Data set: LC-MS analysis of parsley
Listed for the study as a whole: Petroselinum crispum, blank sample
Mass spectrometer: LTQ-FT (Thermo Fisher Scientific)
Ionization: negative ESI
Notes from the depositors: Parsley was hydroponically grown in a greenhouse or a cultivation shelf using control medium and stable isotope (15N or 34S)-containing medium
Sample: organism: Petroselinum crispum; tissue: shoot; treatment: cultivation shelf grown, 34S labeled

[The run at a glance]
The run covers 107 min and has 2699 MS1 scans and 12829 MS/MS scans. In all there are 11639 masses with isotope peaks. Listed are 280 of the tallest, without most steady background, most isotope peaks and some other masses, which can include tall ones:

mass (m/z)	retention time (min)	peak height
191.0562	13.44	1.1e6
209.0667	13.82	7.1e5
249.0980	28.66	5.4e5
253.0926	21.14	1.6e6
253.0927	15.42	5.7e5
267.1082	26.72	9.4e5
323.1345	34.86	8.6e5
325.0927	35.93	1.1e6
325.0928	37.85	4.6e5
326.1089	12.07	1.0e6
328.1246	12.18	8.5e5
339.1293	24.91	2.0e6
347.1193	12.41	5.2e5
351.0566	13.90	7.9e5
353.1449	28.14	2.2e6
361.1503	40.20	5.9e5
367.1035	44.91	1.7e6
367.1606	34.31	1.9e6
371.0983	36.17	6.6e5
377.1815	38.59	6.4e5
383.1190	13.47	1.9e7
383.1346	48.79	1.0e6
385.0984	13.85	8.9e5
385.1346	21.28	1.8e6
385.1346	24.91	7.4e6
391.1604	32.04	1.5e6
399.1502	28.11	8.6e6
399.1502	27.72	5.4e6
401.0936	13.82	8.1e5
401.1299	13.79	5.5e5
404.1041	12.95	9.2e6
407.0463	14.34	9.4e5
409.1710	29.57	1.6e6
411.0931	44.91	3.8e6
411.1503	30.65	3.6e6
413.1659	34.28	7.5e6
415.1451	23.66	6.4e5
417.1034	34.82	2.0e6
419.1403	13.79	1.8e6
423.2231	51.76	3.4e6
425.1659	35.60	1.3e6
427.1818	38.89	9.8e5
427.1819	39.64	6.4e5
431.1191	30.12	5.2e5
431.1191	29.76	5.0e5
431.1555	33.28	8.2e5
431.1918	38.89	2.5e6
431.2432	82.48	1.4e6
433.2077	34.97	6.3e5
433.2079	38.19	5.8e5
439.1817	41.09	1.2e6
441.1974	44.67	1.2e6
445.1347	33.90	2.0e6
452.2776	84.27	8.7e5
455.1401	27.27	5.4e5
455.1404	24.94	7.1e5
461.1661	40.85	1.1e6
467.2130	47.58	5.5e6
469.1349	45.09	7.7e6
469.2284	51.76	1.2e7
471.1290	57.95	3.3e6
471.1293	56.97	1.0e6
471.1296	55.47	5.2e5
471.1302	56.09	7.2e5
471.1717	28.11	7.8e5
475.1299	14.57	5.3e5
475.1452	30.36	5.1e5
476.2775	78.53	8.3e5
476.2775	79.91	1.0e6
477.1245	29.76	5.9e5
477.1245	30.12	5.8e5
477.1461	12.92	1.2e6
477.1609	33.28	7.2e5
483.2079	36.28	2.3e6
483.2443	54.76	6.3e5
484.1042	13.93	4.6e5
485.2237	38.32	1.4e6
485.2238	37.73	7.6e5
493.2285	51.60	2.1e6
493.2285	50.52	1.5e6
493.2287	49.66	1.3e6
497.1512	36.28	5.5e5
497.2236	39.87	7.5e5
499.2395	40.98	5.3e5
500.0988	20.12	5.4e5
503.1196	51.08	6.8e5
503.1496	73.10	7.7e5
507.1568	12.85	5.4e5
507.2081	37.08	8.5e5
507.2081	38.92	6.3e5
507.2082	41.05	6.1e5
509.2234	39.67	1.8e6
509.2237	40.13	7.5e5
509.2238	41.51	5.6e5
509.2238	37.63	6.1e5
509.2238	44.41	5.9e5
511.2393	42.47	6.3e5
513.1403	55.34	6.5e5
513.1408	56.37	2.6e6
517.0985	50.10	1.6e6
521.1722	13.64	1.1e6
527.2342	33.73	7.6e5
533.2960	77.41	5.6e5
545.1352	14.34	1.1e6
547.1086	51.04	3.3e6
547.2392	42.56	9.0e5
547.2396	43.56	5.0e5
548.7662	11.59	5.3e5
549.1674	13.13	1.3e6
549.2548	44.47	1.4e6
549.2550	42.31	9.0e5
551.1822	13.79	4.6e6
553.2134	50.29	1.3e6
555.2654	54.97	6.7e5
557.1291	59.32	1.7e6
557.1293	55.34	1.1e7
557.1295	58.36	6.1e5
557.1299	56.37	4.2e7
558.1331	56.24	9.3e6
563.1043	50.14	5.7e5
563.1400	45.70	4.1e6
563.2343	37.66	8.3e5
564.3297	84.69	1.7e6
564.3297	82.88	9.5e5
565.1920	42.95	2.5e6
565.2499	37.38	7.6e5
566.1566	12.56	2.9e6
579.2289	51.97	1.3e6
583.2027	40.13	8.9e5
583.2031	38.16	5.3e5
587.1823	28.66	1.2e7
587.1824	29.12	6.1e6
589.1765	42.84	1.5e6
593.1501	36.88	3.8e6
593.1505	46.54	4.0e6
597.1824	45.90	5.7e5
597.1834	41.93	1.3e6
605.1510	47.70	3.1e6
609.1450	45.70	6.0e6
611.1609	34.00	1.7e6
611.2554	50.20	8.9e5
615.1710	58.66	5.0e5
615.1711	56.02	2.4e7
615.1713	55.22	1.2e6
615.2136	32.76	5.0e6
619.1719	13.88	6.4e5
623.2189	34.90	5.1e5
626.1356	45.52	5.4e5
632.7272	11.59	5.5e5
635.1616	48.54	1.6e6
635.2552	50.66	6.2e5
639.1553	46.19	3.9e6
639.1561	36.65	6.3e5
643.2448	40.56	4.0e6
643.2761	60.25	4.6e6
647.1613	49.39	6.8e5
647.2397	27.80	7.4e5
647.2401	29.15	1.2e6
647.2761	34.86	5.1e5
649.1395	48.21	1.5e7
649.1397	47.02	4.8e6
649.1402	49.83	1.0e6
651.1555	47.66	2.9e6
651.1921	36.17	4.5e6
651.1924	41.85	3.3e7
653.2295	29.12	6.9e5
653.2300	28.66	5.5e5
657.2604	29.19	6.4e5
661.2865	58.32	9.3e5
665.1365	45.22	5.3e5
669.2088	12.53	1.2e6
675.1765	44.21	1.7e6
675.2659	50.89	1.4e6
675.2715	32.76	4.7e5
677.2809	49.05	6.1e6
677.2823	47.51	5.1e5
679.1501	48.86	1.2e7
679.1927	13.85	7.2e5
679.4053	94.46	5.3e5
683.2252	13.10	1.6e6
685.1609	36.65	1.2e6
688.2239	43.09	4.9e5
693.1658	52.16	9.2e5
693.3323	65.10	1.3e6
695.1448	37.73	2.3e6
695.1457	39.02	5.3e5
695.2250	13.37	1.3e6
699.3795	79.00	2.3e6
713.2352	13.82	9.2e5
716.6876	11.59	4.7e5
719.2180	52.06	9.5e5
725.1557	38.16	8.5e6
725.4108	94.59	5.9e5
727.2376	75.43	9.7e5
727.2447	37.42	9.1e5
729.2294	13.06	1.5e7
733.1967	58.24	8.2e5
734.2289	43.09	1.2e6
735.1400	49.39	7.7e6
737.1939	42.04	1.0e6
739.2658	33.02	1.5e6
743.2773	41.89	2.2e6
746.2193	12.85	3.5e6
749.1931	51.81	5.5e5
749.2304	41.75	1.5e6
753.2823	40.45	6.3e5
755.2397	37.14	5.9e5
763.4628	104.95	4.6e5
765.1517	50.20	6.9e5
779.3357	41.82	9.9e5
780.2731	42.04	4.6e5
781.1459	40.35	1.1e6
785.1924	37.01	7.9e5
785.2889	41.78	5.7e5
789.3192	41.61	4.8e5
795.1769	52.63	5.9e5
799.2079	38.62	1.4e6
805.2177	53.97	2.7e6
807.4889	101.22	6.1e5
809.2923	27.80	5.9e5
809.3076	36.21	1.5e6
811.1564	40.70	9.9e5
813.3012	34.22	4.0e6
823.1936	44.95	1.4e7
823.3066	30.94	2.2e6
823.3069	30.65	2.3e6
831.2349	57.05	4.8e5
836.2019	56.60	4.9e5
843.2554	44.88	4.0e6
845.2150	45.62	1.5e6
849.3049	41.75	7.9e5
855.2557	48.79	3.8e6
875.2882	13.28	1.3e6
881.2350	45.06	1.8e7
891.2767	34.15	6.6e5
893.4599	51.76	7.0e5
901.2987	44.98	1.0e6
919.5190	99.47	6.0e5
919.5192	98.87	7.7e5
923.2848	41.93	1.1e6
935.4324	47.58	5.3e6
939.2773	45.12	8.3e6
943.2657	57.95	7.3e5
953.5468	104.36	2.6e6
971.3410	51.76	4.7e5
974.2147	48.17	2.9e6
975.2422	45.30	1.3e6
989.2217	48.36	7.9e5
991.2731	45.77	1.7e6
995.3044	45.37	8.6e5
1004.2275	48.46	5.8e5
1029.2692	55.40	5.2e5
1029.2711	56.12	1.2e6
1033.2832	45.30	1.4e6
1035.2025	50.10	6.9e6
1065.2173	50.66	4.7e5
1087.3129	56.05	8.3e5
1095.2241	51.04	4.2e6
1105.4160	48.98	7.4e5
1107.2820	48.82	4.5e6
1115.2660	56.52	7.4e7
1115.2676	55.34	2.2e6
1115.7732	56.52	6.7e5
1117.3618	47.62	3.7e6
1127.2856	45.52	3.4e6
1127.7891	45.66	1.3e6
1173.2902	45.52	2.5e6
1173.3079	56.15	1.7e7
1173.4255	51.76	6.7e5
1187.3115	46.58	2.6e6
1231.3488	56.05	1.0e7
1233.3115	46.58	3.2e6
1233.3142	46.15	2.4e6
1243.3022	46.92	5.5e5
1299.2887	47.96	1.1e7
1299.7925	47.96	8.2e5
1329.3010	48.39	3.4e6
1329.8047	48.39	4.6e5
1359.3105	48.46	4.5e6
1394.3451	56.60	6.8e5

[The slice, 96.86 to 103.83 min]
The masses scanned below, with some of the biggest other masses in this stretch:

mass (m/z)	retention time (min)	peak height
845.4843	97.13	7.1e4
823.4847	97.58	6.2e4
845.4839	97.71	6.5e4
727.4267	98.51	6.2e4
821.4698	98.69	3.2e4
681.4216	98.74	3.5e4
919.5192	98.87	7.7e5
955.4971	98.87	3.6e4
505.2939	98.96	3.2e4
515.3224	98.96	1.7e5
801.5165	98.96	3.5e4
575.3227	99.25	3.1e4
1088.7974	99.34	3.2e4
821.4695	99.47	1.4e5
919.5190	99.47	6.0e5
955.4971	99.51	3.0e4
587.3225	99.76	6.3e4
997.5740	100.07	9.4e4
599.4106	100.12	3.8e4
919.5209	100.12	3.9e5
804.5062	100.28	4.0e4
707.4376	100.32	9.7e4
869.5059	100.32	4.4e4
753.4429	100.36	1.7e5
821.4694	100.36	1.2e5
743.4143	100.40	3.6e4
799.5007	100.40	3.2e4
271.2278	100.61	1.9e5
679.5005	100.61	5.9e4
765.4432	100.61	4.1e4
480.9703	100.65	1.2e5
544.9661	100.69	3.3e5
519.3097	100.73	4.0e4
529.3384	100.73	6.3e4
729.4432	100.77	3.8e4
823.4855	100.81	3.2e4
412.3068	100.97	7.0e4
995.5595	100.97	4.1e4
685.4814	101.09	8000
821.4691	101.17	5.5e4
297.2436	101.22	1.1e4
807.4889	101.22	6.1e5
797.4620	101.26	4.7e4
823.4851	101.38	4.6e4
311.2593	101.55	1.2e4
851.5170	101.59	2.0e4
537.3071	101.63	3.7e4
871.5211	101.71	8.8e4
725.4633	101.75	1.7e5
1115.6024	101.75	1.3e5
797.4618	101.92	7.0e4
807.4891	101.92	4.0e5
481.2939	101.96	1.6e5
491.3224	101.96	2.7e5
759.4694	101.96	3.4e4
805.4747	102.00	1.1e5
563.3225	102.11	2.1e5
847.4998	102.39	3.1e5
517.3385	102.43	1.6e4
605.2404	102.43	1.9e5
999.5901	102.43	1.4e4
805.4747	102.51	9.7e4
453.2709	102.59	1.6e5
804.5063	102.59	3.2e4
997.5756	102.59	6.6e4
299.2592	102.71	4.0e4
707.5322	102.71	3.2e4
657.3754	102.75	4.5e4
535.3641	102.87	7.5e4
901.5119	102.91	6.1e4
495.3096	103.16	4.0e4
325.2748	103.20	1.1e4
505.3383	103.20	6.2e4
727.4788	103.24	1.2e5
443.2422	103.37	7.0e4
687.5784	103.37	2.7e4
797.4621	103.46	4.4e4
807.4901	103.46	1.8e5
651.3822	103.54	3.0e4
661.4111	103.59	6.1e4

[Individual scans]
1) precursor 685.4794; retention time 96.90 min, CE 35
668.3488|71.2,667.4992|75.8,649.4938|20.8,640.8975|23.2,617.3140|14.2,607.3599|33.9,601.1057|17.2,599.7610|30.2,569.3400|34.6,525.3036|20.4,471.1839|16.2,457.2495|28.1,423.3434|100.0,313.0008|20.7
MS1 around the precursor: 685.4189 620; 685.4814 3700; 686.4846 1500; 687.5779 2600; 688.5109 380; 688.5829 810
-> The ion is C38H70O8P-. This scan alone may not settle the call. Some main peaks are unassigned, so the spectrum may be mixed.

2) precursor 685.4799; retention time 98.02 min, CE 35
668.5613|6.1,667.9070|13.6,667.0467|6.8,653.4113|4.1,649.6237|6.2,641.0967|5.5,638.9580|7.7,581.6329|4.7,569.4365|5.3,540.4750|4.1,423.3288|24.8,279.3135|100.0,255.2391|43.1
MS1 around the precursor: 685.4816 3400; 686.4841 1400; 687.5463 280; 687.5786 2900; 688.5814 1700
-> Best ion formula, uncertain: C38H70O8P-. This scan alone may not settle the call. Some main peaks are unassigned, so the spectrum may be mixed.

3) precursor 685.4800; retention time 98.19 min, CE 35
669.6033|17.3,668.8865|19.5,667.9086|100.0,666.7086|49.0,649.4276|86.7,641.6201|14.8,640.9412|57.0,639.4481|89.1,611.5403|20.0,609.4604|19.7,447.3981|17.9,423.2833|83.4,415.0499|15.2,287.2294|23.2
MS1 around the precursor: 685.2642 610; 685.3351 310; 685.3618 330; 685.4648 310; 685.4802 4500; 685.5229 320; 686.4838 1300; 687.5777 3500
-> Best ion formula, uncertain: C38H70O8P-. This scan alone may not settle the call. Some main peaks are unassigned, so the spectrum may be mixed.

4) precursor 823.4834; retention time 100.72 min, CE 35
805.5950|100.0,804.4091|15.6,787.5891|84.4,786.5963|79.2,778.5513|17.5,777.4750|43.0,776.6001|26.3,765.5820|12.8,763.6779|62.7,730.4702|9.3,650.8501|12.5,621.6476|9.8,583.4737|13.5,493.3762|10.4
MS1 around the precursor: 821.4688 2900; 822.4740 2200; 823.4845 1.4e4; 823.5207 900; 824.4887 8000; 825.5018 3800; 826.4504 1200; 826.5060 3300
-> Best ion formula, uncertain: C44H71O14-. Some main peaks are unassigned, so the spectrum may be mixed.

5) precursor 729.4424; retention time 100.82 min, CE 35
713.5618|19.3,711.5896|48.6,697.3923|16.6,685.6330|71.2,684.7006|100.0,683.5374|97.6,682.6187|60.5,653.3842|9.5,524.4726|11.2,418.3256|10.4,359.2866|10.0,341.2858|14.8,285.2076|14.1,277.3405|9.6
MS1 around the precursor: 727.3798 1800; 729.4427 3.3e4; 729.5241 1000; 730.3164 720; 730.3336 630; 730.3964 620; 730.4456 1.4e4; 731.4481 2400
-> Best ion formula, uncertain: C38H65O13-. Some main peaks are unassigned, so the spectrum may be mixed.

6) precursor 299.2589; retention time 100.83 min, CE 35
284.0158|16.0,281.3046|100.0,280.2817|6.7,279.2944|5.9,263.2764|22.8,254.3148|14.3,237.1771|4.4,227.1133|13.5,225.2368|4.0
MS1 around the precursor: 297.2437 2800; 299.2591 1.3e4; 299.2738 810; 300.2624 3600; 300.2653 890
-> Best ion formula, uncertain: C18H35O3-. Some main peaks are unassigned, so the spectrum may be mixed.

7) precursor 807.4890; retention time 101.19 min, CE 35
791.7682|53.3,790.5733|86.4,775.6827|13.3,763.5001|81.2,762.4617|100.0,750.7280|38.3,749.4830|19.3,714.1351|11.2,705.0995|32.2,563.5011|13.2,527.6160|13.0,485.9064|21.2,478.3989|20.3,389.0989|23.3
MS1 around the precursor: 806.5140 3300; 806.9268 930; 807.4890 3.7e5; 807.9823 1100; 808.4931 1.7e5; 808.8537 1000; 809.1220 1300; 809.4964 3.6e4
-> Best ion formula, uncertain: C44H71O13-. Some main peaks are unassigned, so the spectrum may be mixed.

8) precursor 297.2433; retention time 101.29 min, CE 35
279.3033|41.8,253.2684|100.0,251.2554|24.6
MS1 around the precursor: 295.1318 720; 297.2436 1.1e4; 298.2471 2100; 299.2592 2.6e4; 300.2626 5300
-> Best ion formula, uncertain: C18H33O3-. Some main peaks are unassigned, so the spectrum may be mixed.

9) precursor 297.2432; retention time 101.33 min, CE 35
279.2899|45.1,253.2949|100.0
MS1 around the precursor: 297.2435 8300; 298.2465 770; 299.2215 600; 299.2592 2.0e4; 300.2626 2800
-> Best ion formula, uncertain: C18H33O3-. Some main peaks are unassigned, so the spectrum may be mixed.

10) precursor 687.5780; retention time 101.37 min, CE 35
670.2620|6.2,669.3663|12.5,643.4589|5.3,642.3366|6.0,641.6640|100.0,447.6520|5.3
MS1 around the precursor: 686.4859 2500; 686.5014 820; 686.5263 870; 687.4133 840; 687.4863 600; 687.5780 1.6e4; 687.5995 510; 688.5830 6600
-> Best ion formula, uncertain: C40H79O8-. Some main peaks are unassigned, so the spectrum may be mixed.

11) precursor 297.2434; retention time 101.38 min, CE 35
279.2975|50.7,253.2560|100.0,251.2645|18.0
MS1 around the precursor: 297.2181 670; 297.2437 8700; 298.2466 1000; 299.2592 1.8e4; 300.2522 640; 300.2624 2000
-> The ion is C18H33O3-.

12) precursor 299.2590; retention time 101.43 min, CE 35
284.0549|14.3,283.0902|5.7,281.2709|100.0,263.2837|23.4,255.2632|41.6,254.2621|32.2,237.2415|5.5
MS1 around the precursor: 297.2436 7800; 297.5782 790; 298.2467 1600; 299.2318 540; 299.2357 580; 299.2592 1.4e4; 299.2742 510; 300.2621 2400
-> Best ion formula, uncertain: C18H35O3-. Some main peaks are unassigned, so the spectrum may be mixed.

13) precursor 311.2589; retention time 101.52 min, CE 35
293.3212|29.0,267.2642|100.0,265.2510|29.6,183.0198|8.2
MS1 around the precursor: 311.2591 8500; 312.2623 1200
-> Best ion formula, uncertain: C19H35O3-. Some main peaks are unassigned, so the spectrum may be mixed.

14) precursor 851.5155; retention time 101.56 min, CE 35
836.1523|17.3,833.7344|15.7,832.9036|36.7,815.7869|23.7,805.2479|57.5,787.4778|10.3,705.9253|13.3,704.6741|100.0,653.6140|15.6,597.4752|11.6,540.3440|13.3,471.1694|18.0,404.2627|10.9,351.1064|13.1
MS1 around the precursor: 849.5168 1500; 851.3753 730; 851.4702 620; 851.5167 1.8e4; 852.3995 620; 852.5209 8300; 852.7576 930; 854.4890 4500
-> Best ion formula, uncertain: C46H75O14-. Some main peaks are unassigned, so the spectrum may be mixed.

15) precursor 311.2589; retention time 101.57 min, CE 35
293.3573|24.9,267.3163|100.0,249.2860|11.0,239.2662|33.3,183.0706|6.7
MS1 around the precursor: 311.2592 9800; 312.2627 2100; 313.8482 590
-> Best ion formula, uncertain: C19H35O3-. This scan alone may not settle the call. Some main peaks are unassigned, so the spectrum may be mixed.

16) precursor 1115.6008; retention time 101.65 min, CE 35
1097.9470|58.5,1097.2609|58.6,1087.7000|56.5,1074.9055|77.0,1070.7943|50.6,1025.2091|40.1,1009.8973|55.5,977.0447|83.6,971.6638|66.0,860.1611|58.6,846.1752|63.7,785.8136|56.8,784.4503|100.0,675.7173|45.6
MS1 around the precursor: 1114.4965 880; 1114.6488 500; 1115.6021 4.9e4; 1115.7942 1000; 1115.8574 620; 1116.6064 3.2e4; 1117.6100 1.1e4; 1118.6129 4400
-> Best ion formula, uncertain: C56H91O22-. Some main peaks are unassigned, so the spectrum may be mixed.

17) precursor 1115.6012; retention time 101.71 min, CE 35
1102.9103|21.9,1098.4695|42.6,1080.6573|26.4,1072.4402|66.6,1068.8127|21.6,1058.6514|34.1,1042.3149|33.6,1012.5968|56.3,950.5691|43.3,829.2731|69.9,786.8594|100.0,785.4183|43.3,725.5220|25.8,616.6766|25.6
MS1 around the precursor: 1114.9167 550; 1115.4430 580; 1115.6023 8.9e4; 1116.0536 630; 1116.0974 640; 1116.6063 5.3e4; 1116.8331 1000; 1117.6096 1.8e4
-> Best ion formula, uncertain: C56H91O22-. Some main peaks are unassigned, so the spectrum may be mixed.

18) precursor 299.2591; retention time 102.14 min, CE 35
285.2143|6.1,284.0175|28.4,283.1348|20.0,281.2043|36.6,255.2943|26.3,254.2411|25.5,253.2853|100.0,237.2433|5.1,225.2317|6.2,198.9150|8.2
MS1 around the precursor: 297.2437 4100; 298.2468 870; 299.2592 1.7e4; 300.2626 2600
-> Best ion formula, uncertain: C18H35O3-. Some main peaks are unassigned, so the spectrum may be mixed.

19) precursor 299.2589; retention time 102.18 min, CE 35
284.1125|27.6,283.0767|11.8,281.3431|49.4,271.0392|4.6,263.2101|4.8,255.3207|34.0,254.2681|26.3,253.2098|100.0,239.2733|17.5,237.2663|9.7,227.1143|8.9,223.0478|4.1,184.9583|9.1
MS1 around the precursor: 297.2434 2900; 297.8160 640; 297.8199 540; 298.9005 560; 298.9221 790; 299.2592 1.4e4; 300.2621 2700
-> Best ion formula, uncertain: C18H35O3-. Some main peaks are unassigned, so the spectrum may be mixed.

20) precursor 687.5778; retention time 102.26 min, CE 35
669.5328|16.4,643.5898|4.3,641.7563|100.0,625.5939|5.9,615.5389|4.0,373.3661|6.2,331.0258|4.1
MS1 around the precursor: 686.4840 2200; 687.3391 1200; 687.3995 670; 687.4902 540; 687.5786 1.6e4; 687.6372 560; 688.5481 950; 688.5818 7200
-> Best ion formula, uncertain: C40H79O8-. Some main peaks are unassigned, so the spectrum may be mixed.

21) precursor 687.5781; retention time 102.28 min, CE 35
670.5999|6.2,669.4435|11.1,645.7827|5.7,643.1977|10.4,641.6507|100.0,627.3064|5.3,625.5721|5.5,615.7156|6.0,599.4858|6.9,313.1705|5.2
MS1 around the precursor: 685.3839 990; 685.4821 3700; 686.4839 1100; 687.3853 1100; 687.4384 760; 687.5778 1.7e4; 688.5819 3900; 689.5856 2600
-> Best ion formula, uncertain: C40H79O8-. Some main peaks are unassigned, so the spectrum may be mixed.

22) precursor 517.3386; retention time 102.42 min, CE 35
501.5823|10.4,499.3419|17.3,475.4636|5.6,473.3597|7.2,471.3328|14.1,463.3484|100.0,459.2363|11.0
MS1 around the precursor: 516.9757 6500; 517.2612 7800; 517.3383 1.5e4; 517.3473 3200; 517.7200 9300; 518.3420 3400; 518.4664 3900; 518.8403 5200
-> Best ion formula, uncertain: C27H49O9-. Some main peaks are unassigned, so the spectrum may be mixed. The spectrum may be mixed.

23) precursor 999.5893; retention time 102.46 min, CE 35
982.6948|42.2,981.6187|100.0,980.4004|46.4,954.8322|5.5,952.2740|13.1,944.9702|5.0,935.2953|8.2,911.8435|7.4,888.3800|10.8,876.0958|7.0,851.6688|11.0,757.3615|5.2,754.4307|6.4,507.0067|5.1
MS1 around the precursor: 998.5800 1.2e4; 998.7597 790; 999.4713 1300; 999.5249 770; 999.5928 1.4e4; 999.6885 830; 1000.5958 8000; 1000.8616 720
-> Best ion formula, uncertain: C52H87O18-. Some main peaks are unassigned, so the spectrum may be mixed.

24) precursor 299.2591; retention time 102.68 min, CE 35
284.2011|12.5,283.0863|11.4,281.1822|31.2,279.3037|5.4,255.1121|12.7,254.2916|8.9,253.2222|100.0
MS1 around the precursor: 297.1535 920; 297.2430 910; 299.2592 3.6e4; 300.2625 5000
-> Best ion formula, uncertain: C18H35O3-. Some main peaks are unassigned, so the spectrum may be mixed.

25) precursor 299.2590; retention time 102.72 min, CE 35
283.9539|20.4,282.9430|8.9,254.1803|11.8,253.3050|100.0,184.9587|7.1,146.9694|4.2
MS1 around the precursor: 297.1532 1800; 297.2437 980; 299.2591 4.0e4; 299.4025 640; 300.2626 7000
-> Best ion formula, uncertain: C18H35O3-. Some main peaks are unassigned, so the spectrum may be mixed.

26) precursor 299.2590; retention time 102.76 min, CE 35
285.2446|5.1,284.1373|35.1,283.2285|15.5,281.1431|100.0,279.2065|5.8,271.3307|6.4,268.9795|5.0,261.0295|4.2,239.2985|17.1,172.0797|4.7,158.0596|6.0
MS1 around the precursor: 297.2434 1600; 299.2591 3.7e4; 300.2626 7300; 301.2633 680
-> Best ion formula, uncertain: C18H35O3-. Some main peaks are unassigned, so the spectrum may be mixed.

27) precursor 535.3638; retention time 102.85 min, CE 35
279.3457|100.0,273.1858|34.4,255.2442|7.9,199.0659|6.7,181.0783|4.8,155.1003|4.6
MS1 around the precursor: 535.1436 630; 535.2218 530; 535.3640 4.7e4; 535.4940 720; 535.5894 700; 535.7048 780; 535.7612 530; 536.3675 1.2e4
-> Best ion formula, uncertain: C31H51O7-. Some main peaks are unassigned, so the spectrum may be mixed.

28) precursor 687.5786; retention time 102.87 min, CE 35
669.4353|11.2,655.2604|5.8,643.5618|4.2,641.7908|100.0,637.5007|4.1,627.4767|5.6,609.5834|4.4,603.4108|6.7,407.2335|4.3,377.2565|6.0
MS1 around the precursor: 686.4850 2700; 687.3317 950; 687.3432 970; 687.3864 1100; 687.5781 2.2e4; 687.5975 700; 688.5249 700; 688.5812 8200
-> Best ion formula, uncertain: C40H79O8-. This scan alone may not settle the call. Some main peaks are unassigned, so the spectrum may be mixed.

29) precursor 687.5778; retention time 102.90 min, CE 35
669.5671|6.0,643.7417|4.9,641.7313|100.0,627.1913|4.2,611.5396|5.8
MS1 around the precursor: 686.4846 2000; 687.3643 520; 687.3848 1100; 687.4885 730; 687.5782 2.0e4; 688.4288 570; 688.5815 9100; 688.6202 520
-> Best ion formula, uncertain: C40H79O8-. Some main peaks are unassigned, so the spectrum may be mixed.

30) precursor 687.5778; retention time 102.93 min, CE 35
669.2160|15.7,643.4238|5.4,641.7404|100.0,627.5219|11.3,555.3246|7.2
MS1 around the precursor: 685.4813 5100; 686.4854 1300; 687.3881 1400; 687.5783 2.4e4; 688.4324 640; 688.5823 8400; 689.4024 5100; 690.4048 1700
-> Best ion formula, uncertain: C40H79O8-. Some main peaks are unassigned, so the spectrum may be mixed.

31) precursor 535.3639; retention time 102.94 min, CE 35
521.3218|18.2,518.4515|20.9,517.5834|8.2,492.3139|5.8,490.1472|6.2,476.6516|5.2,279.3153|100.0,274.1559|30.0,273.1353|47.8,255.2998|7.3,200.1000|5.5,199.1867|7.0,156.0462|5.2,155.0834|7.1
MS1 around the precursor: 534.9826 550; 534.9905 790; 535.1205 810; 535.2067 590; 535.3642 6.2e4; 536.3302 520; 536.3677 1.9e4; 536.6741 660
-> Best ion formula, uncertain: C31H51O7-. Some main peaks are unassigned, so the spectrum may be mixed.

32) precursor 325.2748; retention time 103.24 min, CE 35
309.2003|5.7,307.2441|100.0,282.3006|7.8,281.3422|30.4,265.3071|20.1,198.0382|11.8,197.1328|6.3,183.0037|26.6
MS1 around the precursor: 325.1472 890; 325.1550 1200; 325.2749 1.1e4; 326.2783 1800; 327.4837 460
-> Best ion formula, uncertain: C20H37O3-. Some main peaks are unassigned, so the spectrum may be mixed.

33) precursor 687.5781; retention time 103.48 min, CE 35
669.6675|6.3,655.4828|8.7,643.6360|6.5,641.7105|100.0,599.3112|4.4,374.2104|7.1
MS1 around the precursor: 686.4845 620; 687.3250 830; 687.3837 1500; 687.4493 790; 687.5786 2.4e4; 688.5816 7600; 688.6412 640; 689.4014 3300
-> Best ion formula, uncertain: C40H79O8-. Some main peaks are unassigned, so the spectrum may be mixed.

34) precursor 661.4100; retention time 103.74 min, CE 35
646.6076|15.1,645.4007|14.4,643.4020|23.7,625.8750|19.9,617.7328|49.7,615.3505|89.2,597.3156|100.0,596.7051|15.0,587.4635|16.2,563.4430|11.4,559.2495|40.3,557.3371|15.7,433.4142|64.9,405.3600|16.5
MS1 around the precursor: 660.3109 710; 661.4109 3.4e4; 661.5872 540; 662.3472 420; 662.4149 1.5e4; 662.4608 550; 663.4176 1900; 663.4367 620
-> Best ion formula, uncertain: C41H57O7-. This scan alone may not settle the call. Some main peaks are unassigned, so the spectrum may be mixed.

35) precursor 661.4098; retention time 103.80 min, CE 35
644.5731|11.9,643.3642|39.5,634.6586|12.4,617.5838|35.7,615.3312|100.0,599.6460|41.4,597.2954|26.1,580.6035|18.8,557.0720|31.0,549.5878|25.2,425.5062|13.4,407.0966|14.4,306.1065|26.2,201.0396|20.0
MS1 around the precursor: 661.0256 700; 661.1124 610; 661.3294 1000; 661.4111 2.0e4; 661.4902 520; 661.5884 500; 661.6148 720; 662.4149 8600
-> Best ion formula, uncertain: C41H57O7-. This scan alone may not settle the call. Some main peaks are unassigned, so the spectrum may be mixed.

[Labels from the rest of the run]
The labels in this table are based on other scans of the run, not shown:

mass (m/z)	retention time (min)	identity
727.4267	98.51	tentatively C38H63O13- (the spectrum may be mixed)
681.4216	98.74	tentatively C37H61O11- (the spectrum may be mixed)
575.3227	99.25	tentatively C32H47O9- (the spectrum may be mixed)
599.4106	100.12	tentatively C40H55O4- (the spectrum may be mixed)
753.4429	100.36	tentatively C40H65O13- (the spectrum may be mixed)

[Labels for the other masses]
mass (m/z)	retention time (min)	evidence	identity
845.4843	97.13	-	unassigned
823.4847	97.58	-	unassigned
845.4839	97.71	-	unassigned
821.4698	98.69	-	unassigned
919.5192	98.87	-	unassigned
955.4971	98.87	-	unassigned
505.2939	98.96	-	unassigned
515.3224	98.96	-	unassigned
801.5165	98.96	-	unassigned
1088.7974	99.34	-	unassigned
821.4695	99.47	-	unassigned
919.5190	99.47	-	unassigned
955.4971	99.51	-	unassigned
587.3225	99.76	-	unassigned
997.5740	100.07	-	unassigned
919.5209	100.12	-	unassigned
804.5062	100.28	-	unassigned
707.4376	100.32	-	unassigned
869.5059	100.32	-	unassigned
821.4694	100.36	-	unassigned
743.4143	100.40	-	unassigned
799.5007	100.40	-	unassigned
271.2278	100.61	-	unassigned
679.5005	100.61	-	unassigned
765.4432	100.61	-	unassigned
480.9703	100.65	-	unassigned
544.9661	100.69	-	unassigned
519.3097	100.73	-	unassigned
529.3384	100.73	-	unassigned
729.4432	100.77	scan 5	tentatively C38H65O13- (the spectrum may be mixed)
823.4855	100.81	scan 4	tentatively C44H71O14- (the spectrum may be mixed)
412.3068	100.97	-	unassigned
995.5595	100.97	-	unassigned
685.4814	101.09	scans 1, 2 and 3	probably C38H70O8P- (the spectrum may be mixed)
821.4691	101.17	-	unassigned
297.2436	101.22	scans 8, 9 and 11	tentatively C18H33O3- (the spectrum may be mixed)
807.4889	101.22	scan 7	tentatively C44H71O13- (the spectrum may be mixed)
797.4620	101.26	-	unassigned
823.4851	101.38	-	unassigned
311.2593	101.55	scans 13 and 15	tentatively C19H35O3- (the spectrum may be mixed)
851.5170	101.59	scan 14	tentatively C46H75O14- (the spectrum may be mixed)
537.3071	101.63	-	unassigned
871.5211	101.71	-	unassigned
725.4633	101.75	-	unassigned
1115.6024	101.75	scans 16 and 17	tentatively C56H91O22- (the spectrum may be mixed)
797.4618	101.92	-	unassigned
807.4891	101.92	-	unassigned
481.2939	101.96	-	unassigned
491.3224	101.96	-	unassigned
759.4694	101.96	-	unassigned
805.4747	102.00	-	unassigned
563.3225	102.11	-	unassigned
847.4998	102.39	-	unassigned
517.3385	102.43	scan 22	tentatively C27H49O9- (the spectrum may be mixed)
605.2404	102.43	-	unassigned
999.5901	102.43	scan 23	tentatively C52H87O18- (the spectrum may be mixed)
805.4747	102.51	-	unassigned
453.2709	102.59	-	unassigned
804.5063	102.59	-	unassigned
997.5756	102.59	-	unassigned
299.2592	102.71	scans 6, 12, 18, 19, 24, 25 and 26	tentatively C18H35O3- (the spectrum may be mixed)
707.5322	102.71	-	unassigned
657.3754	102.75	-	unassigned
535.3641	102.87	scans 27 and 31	tentatively C31H51O7- (the spectrum may be mixed)
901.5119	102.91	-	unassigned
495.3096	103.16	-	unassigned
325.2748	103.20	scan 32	tentatively C20H37O3- (the spectrum may be mixed)
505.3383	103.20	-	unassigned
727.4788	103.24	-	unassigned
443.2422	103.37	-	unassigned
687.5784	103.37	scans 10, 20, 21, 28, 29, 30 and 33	tentatively C40H79O8- (the spectrum may be mixed)
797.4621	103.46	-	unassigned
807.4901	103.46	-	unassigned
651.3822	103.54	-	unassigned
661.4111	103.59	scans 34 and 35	tentatively C41H57O7- (the spectrum may be mixed)